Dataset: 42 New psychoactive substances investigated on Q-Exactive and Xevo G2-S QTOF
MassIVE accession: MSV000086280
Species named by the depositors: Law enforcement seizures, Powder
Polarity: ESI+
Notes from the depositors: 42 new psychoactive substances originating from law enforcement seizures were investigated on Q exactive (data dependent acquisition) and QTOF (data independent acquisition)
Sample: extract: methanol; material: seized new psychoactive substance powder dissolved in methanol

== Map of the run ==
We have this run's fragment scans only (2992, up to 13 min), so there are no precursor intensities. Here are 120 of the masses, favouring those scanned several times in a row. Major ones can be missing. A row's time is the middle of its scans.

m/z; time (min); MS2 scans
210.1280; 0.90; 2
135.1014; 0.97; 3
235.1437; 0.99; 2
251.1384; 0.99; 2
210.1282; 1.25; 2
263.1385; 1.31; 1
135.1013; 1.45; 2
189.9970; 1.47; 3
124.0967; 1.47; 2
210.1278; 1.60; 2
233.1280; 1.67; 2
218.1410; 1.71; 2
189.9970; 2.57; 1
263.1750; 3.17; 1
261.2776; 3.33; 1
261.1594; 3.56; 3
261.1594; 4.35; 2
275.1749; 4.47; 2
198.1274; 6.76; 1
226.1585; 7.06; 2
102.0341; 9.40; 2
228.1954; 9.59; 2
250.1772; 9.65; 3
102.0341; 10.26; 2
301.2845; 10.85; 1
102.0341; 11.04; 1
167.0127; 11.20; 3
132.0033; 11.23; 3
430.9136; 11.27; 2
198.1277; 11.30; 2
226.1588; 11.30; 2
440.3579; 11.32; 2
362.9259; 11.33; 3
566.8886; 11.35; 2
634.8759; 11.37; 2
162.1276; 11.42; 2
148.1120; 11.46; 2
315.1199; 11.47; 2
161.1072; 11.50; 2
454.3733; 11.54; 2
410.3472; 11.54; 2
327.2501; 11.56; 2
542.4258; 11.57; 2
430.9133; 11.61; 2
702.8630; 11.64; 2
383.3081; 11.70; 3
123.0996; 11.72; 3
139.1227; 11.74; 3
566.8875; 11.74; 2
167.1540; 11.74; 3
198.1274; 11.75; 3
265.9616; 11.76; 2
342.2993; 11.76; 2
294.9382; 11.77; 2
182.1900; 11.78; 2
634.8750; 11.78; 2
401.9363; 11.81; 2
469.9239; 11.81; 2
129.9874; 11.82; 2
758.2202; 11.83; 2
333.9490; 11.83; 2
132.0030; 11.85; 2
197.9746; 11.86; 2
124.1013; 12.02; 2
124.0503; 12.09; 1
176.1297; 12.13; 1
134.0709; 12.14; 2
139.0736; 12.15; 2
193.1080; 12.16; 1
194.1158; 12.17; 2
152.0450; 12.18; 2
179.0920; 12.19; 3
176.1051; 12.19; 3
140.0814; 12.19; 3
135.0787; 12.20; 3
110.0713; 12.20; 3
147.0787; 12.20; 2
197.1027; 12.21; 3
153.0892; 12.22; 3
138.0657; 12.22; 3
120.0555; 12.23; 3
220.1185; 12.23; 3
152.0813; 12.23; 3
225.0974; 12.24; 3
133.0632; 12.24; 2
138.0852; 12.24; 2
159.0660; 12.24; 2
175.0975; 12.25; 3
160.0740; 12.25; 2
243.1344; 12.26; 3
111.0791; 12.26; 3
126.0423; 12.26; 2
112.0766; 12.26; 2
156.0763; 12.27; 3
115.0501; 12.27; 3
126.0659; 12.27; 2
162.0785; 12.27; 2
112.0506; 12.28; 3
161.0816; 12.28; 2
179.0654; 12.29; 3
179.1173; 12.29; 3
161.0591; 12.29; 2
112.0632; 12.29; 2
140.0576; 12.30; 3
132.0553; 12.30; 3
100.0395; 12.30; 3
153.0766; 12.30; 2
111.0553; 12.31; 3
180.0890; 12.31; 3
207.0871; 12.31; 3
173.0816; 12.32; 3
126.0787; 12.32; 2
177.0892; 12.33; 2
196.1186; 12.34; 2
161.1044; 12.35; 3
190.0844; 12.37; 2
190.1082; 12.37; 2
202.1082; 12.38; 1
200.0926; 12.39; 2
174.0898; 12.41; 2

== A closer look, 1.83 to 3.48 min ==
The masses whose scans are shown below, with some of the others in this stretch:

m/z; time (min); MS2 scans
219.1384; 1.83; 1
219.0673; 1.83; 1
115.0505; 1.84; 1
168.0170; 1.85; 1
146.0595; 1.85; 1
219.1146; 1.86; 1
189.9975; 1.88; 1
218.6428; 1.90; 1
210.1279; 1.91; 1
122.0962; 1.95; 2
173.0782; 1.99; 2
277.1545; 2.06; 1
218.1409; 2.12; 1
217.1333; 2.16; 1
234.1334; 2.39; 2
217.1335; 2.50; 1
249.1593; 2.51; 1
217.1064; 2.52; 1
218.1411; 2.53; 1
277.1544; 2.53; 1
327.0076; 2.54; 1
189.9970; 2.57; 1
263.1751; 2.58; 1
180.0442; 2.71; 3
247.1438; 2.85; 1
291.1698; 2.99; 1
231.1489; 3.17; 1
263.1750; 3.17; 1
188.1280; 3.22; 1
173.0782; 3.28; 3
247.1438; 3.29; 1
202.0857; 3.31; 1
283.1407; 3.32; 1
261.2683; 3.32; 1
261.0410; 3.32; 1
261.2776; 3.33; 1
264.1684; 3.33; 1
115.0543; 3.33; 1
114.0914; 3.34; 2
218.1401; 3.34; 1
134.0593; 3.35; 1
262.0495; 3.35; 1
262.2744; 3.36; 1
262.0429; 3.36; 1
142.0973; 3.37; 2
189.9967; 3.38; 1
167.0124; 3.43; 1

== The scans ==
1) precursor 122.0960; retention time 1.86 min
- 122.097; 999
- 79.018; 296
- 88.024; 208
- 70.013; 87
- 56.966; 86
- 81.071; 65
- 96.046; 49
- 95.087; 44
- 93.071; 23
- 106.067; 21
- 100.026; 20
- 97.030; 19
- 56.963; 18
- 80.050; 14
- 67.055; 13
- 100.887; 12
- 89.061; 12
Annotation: Ion formula C8H12N+; adduct and structure open.

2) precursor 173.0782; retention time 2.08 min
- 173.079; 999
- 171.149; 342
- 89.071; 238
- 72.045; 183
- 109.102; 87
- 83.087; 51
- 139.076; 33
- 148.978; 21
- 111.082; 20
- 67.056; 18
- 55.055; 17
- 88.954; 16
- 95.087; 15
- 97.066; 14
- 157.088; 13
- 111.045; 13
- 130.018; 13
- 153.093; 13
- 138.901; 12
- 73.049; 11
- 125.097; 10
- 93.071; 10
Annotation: Ion formula probably C6H14NaO4+. The call may need more than this one scan.

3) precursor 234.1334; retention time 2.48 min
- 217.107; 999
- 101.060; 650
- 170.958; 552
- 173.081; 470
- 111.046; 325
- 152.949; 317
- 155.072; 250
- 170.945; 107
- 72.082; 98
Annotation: [M+NH4]+ of C10H16O5; best candidate, uncertain: Lactone G (AA-DEG), O=C1CCCCC(=O)OCCOCCO1.
Fragment ions:
- 217.107 C10H17O5+ loss of NH3
- 173.081 C8H13O4+ loss of C2H7NO
- 155.072 C8H11O3+
- 111.046 C6H7O2+
- 101.060 C5H9O2+
Possible structures for C10H16O5 [M+NH4]+ (probability):
- 0.63 Lactone G (AA-DEG), O=C1CCCCC(=O)OCCOCCO1
- 0.37 other

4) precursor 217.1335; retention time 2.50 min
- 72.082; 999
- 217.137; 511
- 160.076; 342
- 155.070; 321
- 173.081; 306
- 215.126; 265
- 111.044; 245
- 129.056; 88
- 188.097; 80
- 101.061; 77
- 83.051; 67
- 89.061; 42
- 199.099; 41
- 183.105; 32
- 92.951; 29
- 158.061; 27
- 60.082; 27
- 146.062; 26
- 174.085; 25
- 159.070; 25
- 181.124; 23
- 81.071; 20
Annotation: Low-mass fragments fit 83.051 C5H7O+, 72.082 C4H10N+.

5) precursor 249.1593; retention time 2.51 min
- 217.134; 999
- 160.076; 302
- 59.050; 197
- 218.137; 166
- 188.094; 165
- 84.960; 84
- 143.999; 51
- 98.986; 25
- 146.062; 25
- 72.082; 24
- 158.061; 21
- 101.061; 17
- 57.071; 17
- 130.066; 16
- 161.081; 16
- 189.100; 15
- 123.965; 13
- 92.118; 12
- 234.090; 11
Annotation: Ion C14H21N2O2+, likely [M+H]+ of C14H20N2O2; structure open.
Fragment ions:
- 217.134 C13H17N2O+ loss of CH4O
- 160.076 C10H10NO+ loss of C4H11NO
- 59.050 C3H7O+

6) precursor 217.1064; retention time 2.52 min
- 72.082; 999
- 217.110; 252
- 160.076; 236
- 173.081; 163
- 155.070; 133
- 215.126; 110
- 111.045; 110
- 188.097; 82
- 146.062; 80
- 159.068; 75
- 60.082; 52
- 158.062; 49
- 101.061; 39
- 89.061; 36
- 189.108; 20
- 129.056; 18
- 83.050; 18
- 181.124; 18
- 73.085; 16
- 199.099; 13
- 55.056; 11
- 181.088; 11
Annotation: Ion formula C10H17O5+; adduct and structure open. This scan alone may not settle the call. Much of the strong signal is not assigned to this ion.

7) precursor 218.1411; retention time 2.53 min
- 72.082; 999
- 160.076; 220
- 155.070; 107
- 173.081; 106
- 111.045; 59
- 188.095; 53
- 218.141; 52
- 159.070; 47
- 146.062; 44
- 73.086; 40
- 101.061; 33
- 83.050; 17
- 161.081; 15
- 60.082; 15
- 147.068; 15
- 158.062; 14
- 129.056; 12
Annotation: Low-mass fragments fit 72.082 C4H10N+.

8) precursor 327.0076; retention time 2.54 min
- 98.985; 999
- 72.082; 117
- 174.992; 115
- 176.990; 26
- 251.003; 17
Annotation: Ion formula probably C9H19Cl3O4P+.
Possible structures for C9H18Cl3O4P [M+H]+ (probability):
- 0.38 Tris(2-chloropropyl) phosphate, CC(Cl)COP(=O)(OCC(C)Cl)OCC(C)Cl
- 0.17 Tris(1-chloro-2-propyl)phosphate, CC(CCl)OP(=O)(OC(C)CCl)OC(C)CCl
- 0.06 bis(1-chloropropan-2-yl) 2-chloropropyl phosphate, CC(Cl)COP(=O)(OC(C)CCl)OC(C)CCl
- 0.04 1-chloropropan-2-yl bis(2-chloropropyl) phosphate, CC(Cl)COP(=O)(OCC(C)Cl)OC(C)CCl
- 0.04 Tris(3-chloropropyl) phosphate, O=P(OCCCCl)(OCCCCl)OCCCCl
- 0.31 other

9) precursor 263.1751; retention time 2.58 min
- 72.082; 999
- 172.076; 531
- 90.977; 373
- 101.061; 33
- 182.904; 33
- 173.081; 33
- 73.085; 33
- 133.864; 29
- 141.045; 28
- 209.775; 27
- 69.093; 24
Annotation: Ion C15H23N2O2+, likely [M+H]+ of C15H22N2O2; structure open.
Fragment ions:
- 72.082 C4H10N+
Possible structures for C15H22N2O2 [M+H]+ (probability):
- 0.27 Mepindolol, Cc1cc2c(OCC(O)CNC(C)C)cccc2[nH]1
- 0.04 Alprenoxime, C=CCc1ccccc1OCC(CNC(C)C)=NO
- 0.69 other

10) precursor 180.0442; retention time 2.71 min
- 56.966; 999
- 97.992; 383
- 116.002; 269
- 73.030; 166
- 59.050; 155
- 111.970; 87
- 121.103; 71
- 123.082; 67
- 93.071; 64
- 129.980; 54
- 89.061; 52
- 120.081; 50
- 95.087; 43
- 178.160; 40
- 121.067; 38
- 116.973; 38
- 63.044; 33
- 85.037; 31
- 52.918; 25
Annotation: Probably not a sample metabolite as such: calcium adduct ion, CaC6H10N3O+.

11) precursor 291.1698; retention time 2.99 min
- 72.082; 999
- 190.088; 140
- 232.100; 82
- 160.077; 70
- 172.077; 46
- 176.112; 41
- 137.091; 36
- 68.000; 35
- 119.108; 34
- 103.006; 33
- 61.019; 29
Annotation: Tentative formulas, best first: C16H23N2O3+ 0.81. If right, neutral C16H22N2O3, [M+H]+. Under C16H23N2O3+: fragment formulas: 232.100 C13H14NO3+, 190.088 C11H12NO2+, 172.077 C11H10NO+, 160.077 C10H10NO+, 72.082 C4H10N+.

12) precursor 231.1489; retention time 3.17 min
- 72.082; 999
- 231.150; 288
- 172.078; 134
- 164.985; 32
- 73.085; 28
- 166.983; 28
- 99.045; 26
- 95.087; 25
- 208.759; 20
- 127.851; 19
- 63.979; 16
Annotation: Low-mass fragments fit 72.082 C4H10N+. Tentative formulas, best first: C14H19N2O+ 0.66. If right, neutral C14H18N2O, [M+H]+.

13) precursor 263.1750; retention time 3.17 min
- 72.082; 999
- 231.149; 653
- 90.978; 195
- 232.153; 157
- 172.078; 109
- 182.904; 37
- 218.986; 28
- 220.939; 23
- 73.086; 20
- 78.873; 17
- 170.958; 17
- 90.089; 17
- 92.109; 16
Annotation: Ion C15H23N2O2+, likely [M+H]+ of C15H22N2O2; structure open. Likely class: Indoles and derivatives.
Fragment ions:
- 231.149 C14H19N2O+ loss of CH4O
- 72.082 C4H10N+
Possible structures for C15H22N2O2 [M+H]+ (probability):
- 0.28 Mepindolol, Cc1cc2c(OCC(O)CNC(C)C)cccc2[nH]1
- 0.04 Alprenoxime, C=CCc1ccccc1OCC(CNC(C)C)=NO
- 0.68 other

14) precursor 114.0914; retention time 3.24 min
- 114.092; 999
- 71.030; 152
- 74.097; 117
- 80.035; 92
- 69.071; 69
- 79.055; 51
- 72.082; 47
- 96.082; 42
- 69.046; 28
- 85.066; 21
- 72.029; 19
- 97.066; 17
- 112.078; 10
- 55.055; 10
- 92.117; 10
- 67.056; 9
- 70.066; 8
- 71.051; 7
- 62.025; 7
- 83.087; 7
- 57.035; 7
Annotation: Ion C6H12NO+, likely [M+H]+ of C6H11NO; structure open.
Fragment ions:
- 114.092 C6H12NO+ precursor
- 97.066 C6H9O+ loss of NH3
- 96.082 C6H10N+ loss of H2O
- 85.066 C5H9O+ loss of CH3N
- 79.055 C6H7+ loss of H2O + NH3
- 72.082 C4H10N+ loss of C2H2O
- 71.051 C4H7O+ loss of C2H5N
- 70.066 C4H8N+ loss of C2H4O
- 69.071 C5H9+ loss of CH3NO
- 67.056 C5H7+ loss of CH5NO
- 57.035 C3H5O+ loss of C3H7N
- 55.055 C4H7+ loss of C2H5NO
Possible structures for C6H11NO [M+H]+ (probability):
- 0.39 Caprolactam, OC1=NCCCCC1
- 0.03 azepan-4-one, O=C1CCCNCC1
- 0.03 2-Acetylpyrrolidine, CC(=O)C1CCCN1
- 0.55 other

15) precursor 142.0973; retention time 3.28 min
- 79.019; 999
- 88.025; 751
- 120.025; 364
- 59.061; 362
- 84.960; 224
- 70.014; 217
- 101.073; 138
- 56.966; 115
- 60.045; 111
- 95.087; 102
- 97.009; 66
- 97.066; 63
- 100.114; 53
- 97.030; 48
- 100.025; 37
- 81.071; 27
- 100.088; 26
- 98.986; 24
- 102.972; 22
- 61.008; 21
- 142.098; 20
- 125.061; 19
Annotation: Ion C6H12N3O+, likely [M+H]+ of C6H11N3O; structure open. Much of the strong signal is not assigned to this ion.

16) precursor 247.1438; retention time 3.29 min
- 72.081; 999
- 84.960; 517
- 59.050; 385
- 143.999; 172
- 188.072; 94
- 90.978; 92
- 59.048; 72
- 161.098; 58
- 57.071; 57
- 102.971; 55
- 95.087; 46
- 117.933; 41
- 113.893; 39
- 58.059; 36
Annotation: Ion formula C14H19N2O2+; adduct and structure open. This scan alone may not settle the call.
Fragment ions:
- 188.072 C11H10NO2+ loss of C3H9N
- 95.087 C7H11+
- 72.081 C4H10N+
- 59.050 C3H7O+
- 57.071 C4H9+

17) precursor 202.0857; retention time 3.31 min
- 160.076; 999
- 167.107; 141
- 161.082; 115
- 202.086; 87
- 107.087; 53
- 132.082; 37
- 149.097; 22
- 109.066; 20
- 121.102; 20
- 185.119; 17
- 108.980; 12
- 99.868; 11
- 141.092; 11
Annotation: Ion formula probably C12H12NO2+.
Fragment ions:
- 202.086 C12H12NO2+ precursor
- 160.076 C10H10NO+ loss of C2H2O

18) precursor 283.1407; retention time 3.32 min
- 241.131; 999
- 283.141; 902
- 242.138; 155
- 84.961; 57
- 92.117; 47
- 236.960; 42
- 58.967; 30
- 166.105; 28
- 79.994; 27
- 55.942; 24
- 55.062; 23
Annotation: Ion C15H20N2NaO2+, likely [M+Na]+ of C15H20N2O2; structure open. Another ion of the same compound would help confirm this.
Fragment ions:
- 283.141 C15H20N2NaO2+ precursor
- 241.131 C13H18N2NaO+ loss of C2H2O

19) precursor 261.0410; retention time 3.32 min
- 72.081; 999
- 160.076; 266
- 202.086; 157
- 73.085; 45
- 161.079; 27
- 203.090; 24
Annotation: Tentative formulas, best first: C13H10ClN2O2+ 0.19.

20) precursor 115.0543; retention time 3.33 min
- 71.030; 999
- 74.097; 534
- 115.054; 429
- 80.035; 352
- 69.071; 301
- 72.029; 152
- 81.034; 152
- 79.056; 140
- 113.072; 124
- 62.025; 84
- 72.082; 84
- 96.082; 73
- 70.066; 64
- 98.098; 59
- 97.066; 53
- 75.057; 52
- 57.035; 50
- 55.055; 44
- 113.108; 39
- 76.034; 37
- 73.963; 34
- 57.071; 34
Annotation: Low-mass fragments fit 79.056 C6H7+.

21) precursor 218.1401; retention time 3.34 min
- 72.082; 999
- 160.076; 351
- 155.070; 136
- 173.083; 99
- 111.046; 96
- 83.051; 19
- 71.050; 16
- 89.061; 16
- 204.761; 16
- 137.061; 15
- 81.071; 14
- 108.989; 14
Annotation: Precursor loses C6H10O4 to 72.082. Low-mass fragments fit 72.082 C4H10N+.

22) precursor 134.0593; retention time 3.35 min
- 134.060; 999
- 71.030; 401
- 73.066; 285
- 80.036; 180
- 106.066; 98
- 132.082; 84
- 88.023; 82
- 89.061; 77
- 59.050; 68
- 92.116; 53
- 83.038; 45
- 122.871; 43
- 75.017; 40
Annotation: Ion formula probably C8H8NO+.

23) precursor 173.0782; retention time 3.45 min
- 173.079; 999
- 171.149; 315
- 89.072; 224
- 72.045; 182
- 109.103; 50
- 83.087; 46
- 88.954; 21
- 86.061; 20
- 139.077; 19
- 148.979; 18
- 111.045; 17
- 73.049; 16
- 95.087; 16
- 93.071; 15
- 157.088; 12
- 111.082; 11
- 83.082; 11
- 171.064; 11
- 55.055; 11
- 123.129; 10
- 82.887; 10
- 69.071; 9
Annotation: Ion formula probably C6H14NaO4+. The call may need more than this one scan.

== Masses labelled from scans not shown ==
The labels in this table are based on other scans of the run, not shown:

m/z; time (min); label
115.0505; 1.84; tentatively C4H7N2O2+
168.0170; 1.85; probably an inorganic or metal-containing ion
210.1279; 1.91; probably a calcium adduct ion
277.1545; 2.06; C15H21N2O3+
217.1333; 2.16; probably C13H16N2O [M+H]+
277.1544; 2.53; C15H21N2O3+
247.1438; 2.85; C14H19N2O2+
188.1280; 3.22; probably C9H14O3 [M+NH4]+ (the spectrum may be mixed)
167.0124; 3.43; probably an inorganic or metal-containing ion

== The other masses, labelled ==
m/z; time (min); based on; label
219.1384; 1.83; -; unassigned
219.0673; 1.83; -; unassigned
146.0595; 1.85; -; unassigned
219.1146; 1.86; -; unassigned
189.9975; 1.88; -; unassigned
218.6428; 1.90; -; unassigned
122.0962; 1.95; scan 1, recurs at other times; probably C8H12N+ (perhaps background, or a peak's tail)
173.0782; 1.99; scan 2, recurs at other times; tentatively C6H14NaO4+ (perhaps background, or a peak's tail)
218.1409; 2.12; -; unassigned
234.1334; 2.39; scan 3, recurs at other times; tentatively Lactone G (AA-DEG), C10H16O5 [M+NH4]+, usually a lab contaminant (perhaps background, or a peak's tail)
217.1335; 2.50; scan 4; unassigned
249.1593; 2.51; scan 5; probably C14H20N2O2 [M+H]+
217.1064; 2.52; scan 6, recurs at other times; probably C10H17O5+ (the spectrum may be mixed) (perhaps background, or a peak's tail)
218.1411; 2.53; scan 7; unassigned
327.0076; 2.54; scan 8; tentatively C9H19Cl3O4P+
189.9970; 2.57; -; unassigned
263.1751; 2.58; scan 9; probably C15H22N2O2 [M+H]+
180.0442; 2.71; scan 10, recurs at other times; probably a calcium adduct ion (perhaps background, or a peak's tail)
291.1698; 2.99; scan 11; unassigned
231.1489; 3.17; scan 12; unassigned
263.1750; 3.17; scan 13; probably C15H22N2O2 [M+H]+
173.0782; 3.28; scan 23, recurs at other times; tentatively C6H14NaO4+ (perhaps background, or a peak's tail)
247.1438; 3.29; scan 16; probably C14H19N2O2+
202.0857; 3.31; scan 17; tentatively C12H12NO2+
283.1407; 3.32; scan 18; probably C15H20N2O2 [M+Na]+
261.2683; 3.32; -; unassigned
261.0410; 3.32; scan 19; unassigned
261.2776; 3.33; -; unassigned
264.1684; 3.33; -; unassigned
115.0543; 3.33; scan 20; unassigned
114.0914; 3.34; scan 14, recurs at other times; probably C6H11NO [M+H]+ (perhaps background, or a peak's tail)
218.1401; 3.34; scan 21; unassigned
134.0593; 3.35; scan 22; tentatively C8H8NO+
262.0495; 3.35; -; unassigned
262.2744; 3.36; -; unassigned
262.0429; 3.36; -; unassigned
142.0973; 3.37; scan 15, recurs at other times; probably C6H11N3O [M+H]+ (the spectrum may be mixed) (perhaps background, or a peak's tail)
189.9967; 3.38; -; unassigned